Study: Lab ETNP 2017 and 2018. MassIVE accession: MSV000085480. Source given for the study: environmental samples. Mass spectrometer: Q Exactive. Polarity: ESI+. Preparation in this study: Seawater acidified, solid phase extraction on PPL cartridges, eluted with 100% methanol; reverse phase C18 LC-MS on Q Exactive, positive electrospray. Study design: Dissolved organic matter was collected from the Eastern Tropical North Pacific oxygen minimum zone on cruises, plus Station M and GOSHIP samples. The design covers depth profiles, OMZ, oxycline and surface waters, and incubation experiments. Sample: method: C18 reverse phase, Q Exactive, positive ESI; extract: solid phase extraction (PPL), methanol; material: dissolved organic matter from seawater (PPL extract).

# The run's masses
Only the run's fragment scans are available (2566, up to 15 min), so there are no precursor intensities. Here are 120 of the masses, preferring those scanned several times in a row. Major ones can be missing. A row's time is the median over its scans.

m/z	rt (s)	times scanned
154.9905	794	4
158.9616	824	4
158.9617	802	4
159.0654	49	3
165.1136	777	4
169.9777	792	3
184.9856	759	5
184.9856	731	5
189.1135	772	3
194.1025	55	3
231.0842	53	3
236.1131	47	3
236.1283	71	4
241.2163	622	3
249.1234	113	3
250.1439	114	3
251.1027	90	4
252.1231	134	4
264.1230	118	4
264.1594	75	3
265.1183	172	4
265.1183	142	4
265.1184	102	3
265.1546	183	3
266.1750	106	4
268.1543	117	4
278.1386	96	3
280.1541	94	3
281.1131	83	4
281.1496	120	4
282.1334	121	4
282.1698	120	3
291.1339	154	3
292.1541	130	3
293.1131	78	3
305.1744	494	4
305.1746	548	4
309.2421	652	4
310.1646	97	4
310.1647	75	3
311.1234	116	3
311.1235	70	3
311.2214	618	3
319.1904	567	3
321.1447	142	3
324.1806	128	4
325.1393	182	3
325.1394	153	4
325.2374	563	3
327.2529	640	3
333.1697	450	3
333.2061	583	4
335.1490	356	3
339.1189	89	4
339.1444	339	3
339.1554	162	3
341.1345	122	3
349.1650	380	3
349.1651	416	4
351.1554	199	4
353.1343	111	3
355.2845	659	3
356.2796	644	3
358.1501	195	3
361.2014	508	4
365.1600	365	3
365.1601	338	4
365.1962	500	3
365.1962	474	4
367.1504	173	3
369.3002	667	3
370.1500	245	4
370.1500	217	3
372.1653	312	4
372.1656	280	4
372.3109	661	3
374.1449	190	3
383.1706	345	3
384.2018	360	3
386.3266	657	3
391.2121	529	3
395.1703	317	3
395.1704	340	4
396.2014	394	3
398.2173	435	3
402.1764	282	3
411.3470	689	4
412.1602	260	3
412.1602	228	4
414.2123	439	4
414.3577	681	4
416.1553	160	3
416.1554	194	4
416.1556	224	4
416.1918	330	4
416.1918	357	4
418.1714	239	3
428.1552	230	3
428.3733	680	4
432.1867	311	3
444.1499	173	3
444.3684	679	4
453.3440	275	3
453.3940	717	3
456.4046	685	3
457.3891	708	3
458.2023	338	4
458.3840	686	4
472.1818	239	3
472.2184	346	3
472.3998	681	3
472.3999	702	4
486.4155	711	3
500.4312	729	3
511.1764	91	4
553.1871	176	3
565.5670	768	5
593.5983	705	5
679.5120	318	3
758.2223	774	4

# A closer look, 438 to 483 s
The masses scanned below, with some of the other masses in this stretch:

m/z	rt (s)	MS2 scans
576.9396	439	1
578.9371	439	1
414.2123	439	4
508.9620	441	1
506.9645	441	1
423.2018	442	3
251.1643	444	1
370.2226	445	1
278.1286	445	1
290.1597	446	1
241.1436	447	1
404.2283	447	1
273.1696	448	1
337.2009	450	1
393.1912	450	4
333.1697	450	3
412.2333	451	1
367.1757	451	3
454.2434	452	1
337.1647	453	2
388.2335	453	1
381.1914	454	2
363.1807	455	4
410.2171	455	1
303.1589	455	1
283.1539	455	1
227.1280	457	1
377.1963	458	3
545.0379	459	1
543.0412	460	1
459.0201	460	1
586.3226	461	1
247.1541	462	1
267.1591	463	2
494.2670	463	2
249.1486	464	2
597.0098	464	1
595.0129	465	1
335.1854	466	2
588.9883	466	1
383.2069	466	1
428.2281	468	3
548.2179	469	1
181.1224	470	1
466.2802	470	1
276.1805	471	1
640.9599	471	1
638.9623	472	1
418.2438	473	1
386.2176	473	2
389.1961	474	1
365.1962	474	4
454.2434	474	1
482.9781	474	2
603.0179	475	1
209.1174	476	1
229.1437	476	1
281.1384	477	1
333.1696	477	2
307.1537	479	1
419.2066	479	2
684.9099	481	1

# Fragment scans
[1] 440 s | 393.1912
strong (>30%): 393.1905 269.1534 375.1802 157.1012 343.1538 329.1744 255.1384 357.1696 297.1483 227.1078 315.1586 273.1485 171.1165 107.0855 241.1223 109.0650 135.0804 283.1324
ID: C21H29O7+; most likely C21H28O7 as [M+H]+. No structure assigned.
Peak assignments: 107.0855 C8H11+ | 109.0650 C7H9O+ | 135.0804 C9H11O+ | 157.1012 C12H13+ | 171.1165 C13H15+ | 241.1223 C16H17O2+ | 255.1384 C17H19O2+ | 269.1534 C18H21O2+ | 273.1485 C17H21O3+ | 283.1324 C18H19O3+ | 297.1483 C19H21O3+ | 315.1586 C19H23O4+ (loss of C2H6O3) | 329.1744 C20H25O4+ (loss of CH2O2 + H2O) | 343.1538 C20H23O5+ | 357.1696 C21H25O5+ (loss of 2 H2O) | 375.1802 C21H27O6+ (loss of H2O) | 393.1905 C21H29O7+ (precursor)

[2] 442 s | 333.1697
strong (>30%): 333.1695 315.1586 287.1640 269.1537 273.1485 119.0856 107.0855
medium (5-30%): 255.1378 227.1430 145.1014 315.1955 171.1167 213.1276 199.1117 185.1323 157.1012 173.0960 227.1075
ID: The ion is C19H25O5+.
Peak assignments: 107.0855 C8H11+ | 119.0856 C9H11+ | 157.1012 C12H13+ | 171.1167 C13H15+ | 173.0960 C12H13O+ | 185.1323 C14H17+ | 199.1117 C14H15O+ | 213.1276 C15H17O+ | 227.1075 C15H15O2+ | 227.1430 C16H19O+ | 255.1378 C17H19O2+ (loss of C2H6O3) | 269.1537 C18H21O2+ (loss of CH2O2 + H2O) | 273.1485 C17H21O3+ (loss of C2H4O2) | 287.1640 C18H23O3+ (loss of CH2O2) | 315.1586 C19H23O4+ (loss of H2O) | 333.1695 C19H25O5+ (precursor)

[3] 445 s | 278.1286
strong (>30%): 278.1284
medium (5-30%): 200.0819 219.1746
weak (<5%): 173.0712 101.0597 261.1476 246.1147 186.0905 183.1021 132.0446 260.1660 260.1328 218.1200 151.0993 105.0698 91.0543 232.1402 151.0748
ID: Likely Coelenteramine, Nc1ncc(-c2ccc(O)cc2)nc1Cc1ccccc1 (C17H15N3O, [M+H]+).
Structure candidates for C17H15N3O [M+H]+, most likely first: Coelenteramine, Nc1ncc(-c2ccc(O)cc2)nc1Cc1ccccc1, p=0.82 | none of these, p=0.18
Peak assignments: 91.0543 C7H7+ benzyl/tropylium | 105.0698 C8H9+ | 132.0446 C8H6NO+ | 173.0712 C10H9N2O+ | 186.0905 C12H12NO+ (loss of C5H4N2) | 200.0819 C11H10N3O+ (*Cc1nc(-c2ccc(O)cc2)cnc1N) | 278.1284 C17H16N3O+ (precursor)

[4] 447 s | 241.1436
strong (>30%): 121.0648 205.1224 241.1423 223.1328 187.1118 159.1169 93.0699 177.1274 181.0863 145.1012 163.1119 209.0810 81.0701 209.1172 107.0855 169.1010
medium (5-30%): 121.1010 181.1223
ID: The ion is C13H21O4+.
Peak assignments: 81.0701 C6H9+ | 93.0699 C7H9+ | 107.0855 C8H11+ | 121.0648 C8H9O+ | 121.1010 C9H13+ | 159.1169 C12H15+ | 163.1119 C11H15O+ (loss of C2H6O3) | 169.1010 C13H13+ | 177.1274 C12H17O+ (loss of CH2O2 + H2O) | 181.0863 C10H13O3+ (loss of C3H8O) | 181.1223 C11H17O2+ (loss of C2H4O2) | 187.1118 C13H15O+ (loss of 3 H2O) | 205.1224 C13H17O2+ (loss of 2 H2O) | 209.1172 C12H17O3+ (loss of CH4O) | 223.1328 C13H19O3+ (loss of H2O) | 241.1423 C13H21O4+ (precursor)

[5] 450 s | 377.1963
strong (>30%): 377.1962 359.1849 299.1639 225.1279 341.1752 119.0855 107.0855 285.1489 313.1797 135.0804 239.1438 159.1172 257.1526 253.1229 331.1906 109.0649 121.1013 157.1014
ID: The ion is C21H29O6+.
Peak assignments: 107.0855 C8H11+ | 109.0649 C7H9O+ | 119.0855 C9H11+ | 121.1013 C9H13+ | 135.0804 C9H11O+ | 157.1014 C12H13+ | 159.1172 C12H15+ | 225.1279 C16H17O+ | 239.1438 C17H19O+ | 257.1526 C17H21O2+ | 285.1489 C18H21O3+ (loss of C3H8O3) | 299.1639 C19H23O3+ (loss of C2H6O3) | 313.1797 C20H25O3+ (loss of CH2O2 + H2O) | 331.1906 C20H27O4+ (loss of CH2O2) | 341.1752 C21H25O4+ (loss of 2 H2O) | 359.1849 C21H27O5+ (loss of H2O) | 377.1962 C21H29O6+ (precursor)

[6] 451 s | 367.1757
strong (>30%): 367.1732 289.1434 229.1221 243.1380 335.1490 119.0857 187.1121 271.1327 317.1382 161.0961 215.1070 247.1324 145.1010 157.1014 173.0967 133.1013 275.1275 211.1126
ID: The ion is C19H27O7+.
Peak assignments: 119.0857 C9H11+ | 157.1014 C12H13+ | 161.0961 C11H13O+ | 173.0967 C12H13O+ | 187.1121 C13H15O+ | 215.1070 C14H15O2+ | 229.1221 C15H17O2+ | 243.1380 C16H19O2+ | 247.1324 C15H19O3+ | 271.1327 C17H19O3+ | 275.1275 C16H19O4+ (loss of C3H8O3) | 289.1434 C17H21O4+ (loss of C2H6O3) | 317.1382 C18H21O5+ | 335.1490 C18H23O6+ (loss of CH4O) | 367.1732 C19H27O7+ (precursor)

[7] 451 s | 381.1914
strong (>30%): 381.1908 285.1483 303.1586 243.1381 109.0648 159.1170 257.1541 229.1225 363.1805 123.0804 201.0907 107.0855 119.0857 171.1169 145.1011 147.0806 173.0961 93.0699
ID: C20H29O7+; most likely C20H28O7 as [M+H]+. No structure assigned.
Peak assignments: 93.0699 C7H9+ | 107.0855 C8H11+ | 109.0648 C7H9O+ | 119.0857 C9H11+ | 123.0804 C8H11O+ | 147.0806 C10H11O+ | 159.1170 C12H15+ | 171.1169 C13H15+ | 173.0961 C12H13O+ | 201.0907 C13H13O2+ | 229.1225 C15H17O2+ | 243.1381 C16H19O2+ | 257.1541 C17H21O2+ | 285.1483 C18H21O3+ | 303.1586 C18H23O4+ (loss of C2H6O3) | 363.1805 C20H27O6+ (loss of H2O) | 381.1908 C20H29O7+ (precursor)

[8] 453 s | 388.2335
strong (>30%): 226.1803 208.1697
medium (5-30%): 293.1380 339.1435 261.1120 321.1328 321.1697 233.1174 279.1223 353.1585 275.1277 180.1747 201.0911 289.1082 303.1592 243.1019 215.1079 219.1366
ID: Best ion formula, uncertain: C19H34NO7+.
Peak assignments: 180.1747 C12H22N+ | 201.0911 C13H13O2+ | 208.1697 C13H22NO+ | 226.1803 C13H24NO2+ | 275.1277 C16H19O4+ | 293.1380 C16H21O5+ | 303.1592 C18H23O4+ | 321.1697 C18H25O5+

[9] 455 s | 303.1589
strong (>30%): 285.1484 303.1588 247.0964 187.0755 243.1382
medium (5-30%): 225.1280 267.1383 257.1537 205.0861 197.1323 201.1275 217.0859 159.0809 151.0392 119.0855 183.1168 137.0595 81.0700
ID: The ion is C18H23O4+.
Peak assignments: 81.0700 C6H9+ | 119.0855 C9H11+ | 137.0595 C8H9O2+ | 151.0392 C8H7O3+ | 159.0809 C11H11O+ | 183.1168 C14H15+ | 187.0755 C12H11O2+ | 197.1323 C15H17+ | 201.1275 C14H17O+ | 205.0861 C12H13O3+ (loss of C6H10O) | 217.0859 C13H13O3+ (loss of C5H10O) | 225.1280 C16H17O+ (loss of C2H6O3) | 243.1382 C16H19O2+ (loss of C2H4O2) | 247.0964 C14H15O4+ (loss of C4H8) | 257.1537 C17H21O2+ (loss of CH2O2) | 267.1383 C18H19O2+ (loss of 2 H2O) | 285.1484 C18H21O3+ (loss of H2O) | 303.1588 C18H23O4+ (precursor)

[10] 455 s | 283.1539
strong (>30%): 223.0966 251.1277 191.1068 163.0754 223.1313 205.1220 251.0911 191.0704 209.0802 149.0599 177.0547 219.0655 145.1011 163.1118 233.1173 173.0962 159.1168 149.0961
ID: C15H23O5+; most likely C15H22O5 as [M+H]+. No structure assigned.
Structure candidates for C15H22O5 [M+H]+, most likely first: artemisinin, CC1CCC2C(C)C(=O)OC3OC4(C)CCC1C32OO4, p=0.45 | COC12OOC(C)(C)C=C1C(=O)C(C)(C)C(=O)C2(C)C, p=0.06 | 6-O-Methylpapyracon C, COC12OC(C)(C)C3CC31C(O)CC(=CC(C)O)C2=O, p=0.06 | 3,4-dimethyl-5-carboxyethyl-2-furanhexanoic acid, Cc1c(CCCCCC(=O)O)oc(CCC(=O)O)c1C, p=0.05 | none of these, p=0.38
Peak assignments: 149.0599 C9H9O2+ | 149.0961 C10H13O+ | 159.1168 C12H15+ | 163.0754 C10H11O2+ | 163.1118 C11H15O+ | 173.0962 C12H13O+ | 191.1068 C12H15O2+ (loss of C3H8O3) | 205.1220 C13H17O2+ (loss of C2H6O3) | 209.0802 C11H13O4+ (loss of C4H10O) | 223.0966 C12H15O4+ (loss of C3H8O) | 233.1173 C14H17O3+ | 251.1277 C14H19O4+ (loss of CH4O)

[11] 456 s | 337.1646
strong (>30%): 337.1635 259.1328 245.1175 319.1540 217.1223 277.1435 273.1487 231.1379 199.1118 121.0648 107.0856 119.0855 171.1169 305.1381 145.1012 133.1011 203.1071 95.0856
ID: C18H25O6+; most likely C18H24O6 as [M+H]+. No structure assigned.
Peak assignments: 95.0856 C7H11+ | 107.0856 C8H11+ | 119.0855 C9H11+ | 121.0648 C8H9O+ | 171.1169 C13H15+ | 199.1118 C14H15O+ | 203.1071 C13H15O2+ | 217.1223 C14H17O2+ | 231.1379 C15H19O2+ | 245.1175 C15H17O3+ (loss of C3H8O3) | 259.1328 C16H19O3+ (loss of C2H6O3) | 273.1487 C17H21O3+ (loss of CH2O2 + H2O) | 277.1435 C16H21O4+ (loss of C2H4O2) | 305.1381 C17H21O5+ (loss of CH4O) | 319.1540 C18H23O5+ (loss of H2O) | 337.1635 C18H25O6+ (precursor)

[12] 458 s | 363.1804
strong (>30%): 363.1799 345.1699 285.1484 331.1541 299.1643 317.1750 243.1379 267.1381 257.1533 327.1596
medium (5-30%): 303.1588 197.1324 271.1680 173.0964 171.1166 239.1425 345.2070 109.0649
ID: The ion is C20H27O6+.
Peak assignments: 109.0649 C7H9O+ | 171.1166 C13H15+ | 173.0964 C12H13O+ | 197.1324 C15H17+ | 239.1425 C17H19O+ | 243.1379 C16H19O2+ | 257.1533 C17H21O2+ | 267.1381 C18H19O2+ | 285.1484 C18H21O3+ (loss of C2H6O3) | 299.1643 C19H23O3+ (loss of CH2O2 + H2O) | 303.1588 C18H23O4+ (loss of C2H4O2) | 317.1750 C19H25O4+ (loss of CH2O2) | 327.1596 C20H23O4+ (loss of 2 H2O) | 331.1541 C19H23O5+ (loss of CH4O) | 345.1699 C20H25O5+ (loss of H2O) | 363.1799 C20H27O6+ (precursor)

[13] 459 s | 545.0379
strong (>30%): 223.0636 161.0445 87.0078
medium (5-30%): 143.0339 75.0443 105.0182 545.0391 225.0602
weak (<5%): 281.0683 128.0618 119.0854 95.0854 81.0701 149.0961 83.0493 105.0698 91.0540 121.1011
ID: Ranked ion formulas (unconfirmed): C24H17O13S+, score 0.85. If C24H17O13S+: fragments: 143.0339 C6H7O4+, 105.0182 C3H5O4+, 87.0078 C3H3O3+. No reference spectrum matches.

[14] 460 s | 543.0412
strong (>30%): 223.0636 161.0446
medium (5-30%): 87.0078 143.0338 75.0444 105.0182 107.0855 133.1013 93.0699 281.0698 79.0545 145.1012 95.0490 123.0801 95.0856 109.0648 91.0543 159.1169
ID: Low-mass fragments fit 161.0446 C6H9O5+, 159.1169 C12H15+, 109.0648 C7H9O+, 107.0855 C8H11+, 105.0182 C3H5O4+, 95.0856 C7H11+, 95.0490 C6H7O+, 93.0699 C7H9+, 91.0543 C7H7+, 87.0078 C3H3O3+, 79.0545 C6H7+, 75.0444 C3H7O2+. No confident formula. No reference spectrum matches.

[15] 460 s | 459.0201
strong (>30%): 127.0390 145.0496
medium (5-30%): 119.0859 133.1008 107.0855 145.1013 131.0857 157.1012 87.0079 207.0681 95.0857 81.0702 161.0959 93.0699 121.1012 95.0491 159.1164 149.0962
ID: Low-mass fragments fit 159.1164 C12H15+, 157.1012 C12H13+, 149.0962 C10H13O+, 145.0496 C6H9O4+, 131.0857 C10H11+, 127.0390 C6H7O3+, 121.1012 C9H13+, 119.0859 C9H11+, 107.0855 C8H11+, 95.0857 C7H11+, 95.0491 C6H7O+, 93.0699 C7H9+, 87.0079 C3H3O3+, 81.0702 C6H9+. Ranked ion formulas (unconfirmed): C21H15O8S2+, score 0.38. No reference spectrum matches.

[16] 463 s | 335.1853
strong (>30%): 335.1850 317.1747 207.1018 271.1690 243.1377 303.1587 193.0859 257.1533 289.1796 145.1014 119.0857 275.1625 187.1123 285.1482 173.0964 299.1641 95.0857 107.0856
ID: The ion is C19H27O5+.
Peak assignments: 95.0857 C7H11+ | 107.0856 C8H11+ | 119.0857 C9H11+ | 173.0964 C12H13O+ | 187.1123 C13H15O+ | 193.0859 C11H13O3+ | 207.1018 C12H15O3+ | 243.1377 C16H19O2+ (loss of C3H8O3) | 257.1533 C17H21O2+ (loss of C2H6O3) | 271.1690 C18H23O2+ (loss of CH2O2 + H2O) | 285.1482 C18H21O3+ | 289.1796 C18H25O3+ (loss of CH2O2) | 299.1641 C19H23O3+ (loss of 2 H2O) | 303.1587 C18H23O4+ (loss of CH4O) | 317.1747 C19H25O4+ (loss of H2O) | 335.1850 C19H27O5+ (precursor)

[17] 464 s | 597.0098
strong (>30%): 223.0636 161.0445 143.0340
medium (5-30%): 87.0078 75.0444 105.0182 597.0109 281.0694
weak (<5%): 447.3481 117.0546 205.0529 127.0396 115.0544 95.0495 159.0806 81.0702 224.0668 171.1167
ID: Low-mass fragments fit 161.0445 C6H9O5+, 143.0340 C6H7O4+, 105.0182 C3H5O4+, 87.0078 C3H3O3+, 75.0444 C3H7O2+. No confident formula. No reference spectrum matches.

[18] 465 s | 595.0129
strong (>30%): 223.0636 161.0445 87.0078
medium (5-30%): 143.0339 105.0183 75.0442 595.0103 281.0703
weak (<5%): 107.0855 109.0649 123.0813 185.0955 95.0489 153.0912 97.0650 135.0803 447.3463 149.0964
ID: Low-mass fragments fit 161.0445 C6H9O5+, 143.0339 C6H7O4+, 105.0183 C3H5O4+, 87.0078 C3H3O3+, 75.0442 C3H7O2+. No confident formula. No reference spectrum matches.

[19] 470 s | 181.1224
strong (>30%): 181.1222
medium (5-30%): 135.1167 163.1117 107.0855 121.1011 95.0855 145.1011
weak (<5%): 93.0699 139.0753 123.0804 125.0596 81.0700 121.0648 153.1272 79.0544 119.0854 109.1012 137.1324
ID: C11H16O2, seen as [M+H]+. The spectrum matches Dihydroactinidiolide, CC1(C)CCCC2(C)OC(=O)C=C12 (MSI level 2).
Peak assignments: 79.0544 C6H7+ | 81.0700 C6H9+ | 93.0699 C7H9+ (loss of C4H8O2) | 95.0855 C7H11+ (loss of C4H6O2) | 107.0855 C8H11+ (loss of C3H6O2) | 109.1012 C8H13+ (loss of C3H4O2) | 119.0854 C9H11+ (loss of C2H6O2) | 121.0648 C8H9O+ (loss of C3H8O) | 121.1011 C9H13+ (loss of C2H4O2) | 123.0804 C8H11O+ (loss of C3H6O) | 125.0596 C7H9O2+ (loss of C4H8) | 135.1167 C10H15+ (loss of CH2O2) | 137.1324 C10H17+ (loss of CO2) | 139.0753 C8H11O2+ (loss of C3H6) | 153.1272 C10H17O+ (loss of CO) | 163.1117 C11H15O+ (loss of H2O) | 181.1222 C11H17O2+ (precursor)

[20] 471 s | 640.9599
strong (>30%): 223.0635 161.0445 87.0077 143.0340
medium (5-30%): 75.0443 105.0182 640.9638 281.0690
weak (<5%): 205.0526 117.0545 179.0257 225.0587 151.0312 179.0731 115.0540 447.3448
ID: Low-mass fragments fit 161.0445 C6H9O5+, 143.0340 C6H7O4+, 105.0182 C3H5O4+, 87.0077 C3H3O3+, 75.0443 C3H7O2+. No confident formula. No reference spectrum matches.

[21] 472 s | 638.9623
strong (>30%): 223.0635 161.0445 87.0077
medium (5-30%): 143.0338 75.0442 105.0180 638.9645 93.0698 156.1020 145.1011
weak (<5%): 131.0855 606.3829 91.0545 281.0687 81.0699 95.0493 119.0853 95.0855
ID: Low-mass fragments fit 161.0445 C6H9O5+, 156.1020 C8H14NO2+, 105.0180 C3H5O4+, 93.0698 C7H9+, 87.0077 C3H3O3+, 75.0442 C3H7O2+. No confident formula. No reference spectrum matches.

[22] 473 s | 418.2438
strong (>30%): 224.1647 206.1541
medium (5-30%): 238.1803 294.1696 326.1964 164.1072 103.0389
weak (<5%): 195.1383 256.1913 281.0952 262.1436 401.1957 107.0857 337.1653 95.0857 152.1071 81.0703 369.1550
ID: Best ion formula, uncertain: C20H36NO8+.
Peak assignments: 103.0389 C4H7O3+ | 164.1072 C10H14NO+ | 195.1383 C12H19O2+ | 206.1541 C13H20NO+ | 224.1647 C13H22NO2+ | 238.1803 C14H24NO2+ | 326.1964 C17H28NO5+ (loss of C3H8O3)

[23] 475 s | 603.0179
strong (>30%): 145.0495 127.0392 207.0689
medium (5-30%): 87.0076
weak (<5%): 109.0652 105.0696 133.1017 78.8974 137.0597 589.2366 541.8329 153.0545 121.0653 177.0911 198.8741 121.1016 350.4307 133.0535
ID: Low-mass fragments fit 127.0392 C6H7O3+, 87.0076 C3H3O3+. No confident formula. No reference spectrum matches.

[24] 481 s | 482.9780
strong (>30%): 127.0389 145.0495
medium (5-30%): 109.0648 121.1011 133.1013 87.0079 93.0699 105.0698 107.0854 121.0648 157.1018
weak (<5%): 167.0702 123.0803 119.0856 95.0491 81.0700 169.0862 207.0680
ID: Low-mass fragments fit 157.1018 C12H13+, 127.0389 C6H7O3+, 121.1011 C9H13+, 121.0648 C8H9O+, 109.0648 C7H9O+, 107.0854 C8H11+, 105.0698 C8H9+, 93.0699 C7H9+, 87.0079 C3H3O3+. No confident formula. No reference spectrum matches.

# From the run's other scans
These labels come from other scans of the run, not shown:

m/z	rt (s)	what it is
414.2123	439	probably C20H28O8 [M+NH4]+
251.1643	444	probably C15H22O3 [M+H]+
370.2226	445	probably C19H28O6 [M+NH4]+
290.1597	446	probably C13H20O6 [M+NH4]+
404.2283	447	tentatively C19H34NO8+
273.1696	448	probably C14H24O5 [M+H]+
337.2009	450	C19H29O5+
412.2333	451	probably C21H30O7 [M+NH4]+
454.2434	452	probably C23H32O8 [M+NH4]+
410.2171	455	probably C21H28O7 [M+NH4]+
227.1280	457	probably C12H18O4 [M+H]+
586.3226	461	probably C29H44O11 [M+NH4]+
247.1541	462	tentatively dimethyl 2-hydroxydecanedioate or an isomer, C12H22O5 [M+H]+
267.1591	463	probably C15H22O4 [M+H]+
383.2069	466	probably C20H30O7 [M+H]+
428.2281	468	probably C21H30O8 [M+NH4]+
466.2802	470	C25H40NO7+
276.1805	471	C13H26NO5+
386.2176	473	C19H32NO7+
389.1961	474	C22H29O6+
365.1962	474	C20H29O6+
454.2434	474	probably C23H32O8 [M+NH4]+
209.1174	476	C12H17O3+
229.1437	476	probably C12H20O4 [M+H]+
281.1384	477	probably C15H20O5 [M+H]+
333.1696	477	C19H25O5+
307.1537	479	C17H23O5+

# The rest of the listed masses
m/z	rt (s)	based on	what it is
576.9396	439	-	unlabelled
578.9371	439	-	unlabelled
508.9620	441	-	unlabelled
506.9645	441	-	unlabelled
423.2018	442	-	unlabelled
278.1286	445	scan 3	likely Coelenteramine, C17H15N3O [M+H]+
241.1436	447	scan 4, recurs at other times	C13H21O4+ (perhaps background, or a peak's tail)
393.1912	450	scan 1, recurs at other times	probably C21H28O7 [M+H]+ (perhaps background, or a peak's tail)
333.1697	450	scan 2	C19H25O5+
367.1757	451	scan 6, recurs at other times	C19H27O7+ (perhaps background, or a peak's tail)
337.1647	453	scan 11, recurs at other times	probably C18H24O6 [M+H]+ (perhaps background, or a peak's tail)
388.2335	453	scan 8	tentatively C19H34NO7+
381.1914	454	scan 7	probably C20H28O7 [M+H]+
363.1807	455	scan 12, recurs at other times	C20H27O6+ (perhaps background, or a peak's tail)
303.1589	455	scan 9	C18H23O4+
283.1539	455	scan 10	probably C15H22O5 [M+H]+
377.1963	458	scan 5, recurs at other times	C21H29O6+ (perhaps background, or a peak's tail)
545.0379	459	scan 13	unlabelled
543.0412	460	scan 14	unlabelled
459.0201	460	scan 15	unlabelled
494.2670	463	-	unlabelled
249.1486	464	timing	probably [M+H-H2O]+ of the molecule that gives 267.1591 (C15H22O4)
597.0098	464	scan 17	unlabelled
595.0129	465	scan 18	unlabelled
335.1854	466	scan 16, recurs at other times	C19H27O5+ (perhaps background, or a peak's tail)
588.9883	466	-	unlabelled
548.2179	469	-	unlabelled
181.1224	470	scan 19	putatively Dihydroactinidiolide, C11H16O2 [M+H]+
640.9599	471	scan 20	unlabelled
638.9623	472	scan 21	unlabelled
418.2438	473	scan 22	tentatively C20H36NO8+
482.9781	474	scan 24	unlabelled
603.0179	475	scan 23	unlabelled
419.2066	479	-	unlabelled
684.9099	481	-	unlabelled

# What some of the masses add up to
- At 463 s, 2 masses probably come from one molecule, C15H22O4: 267.1591 [M+H]+ and 249.1486 [M+H-H2O]+.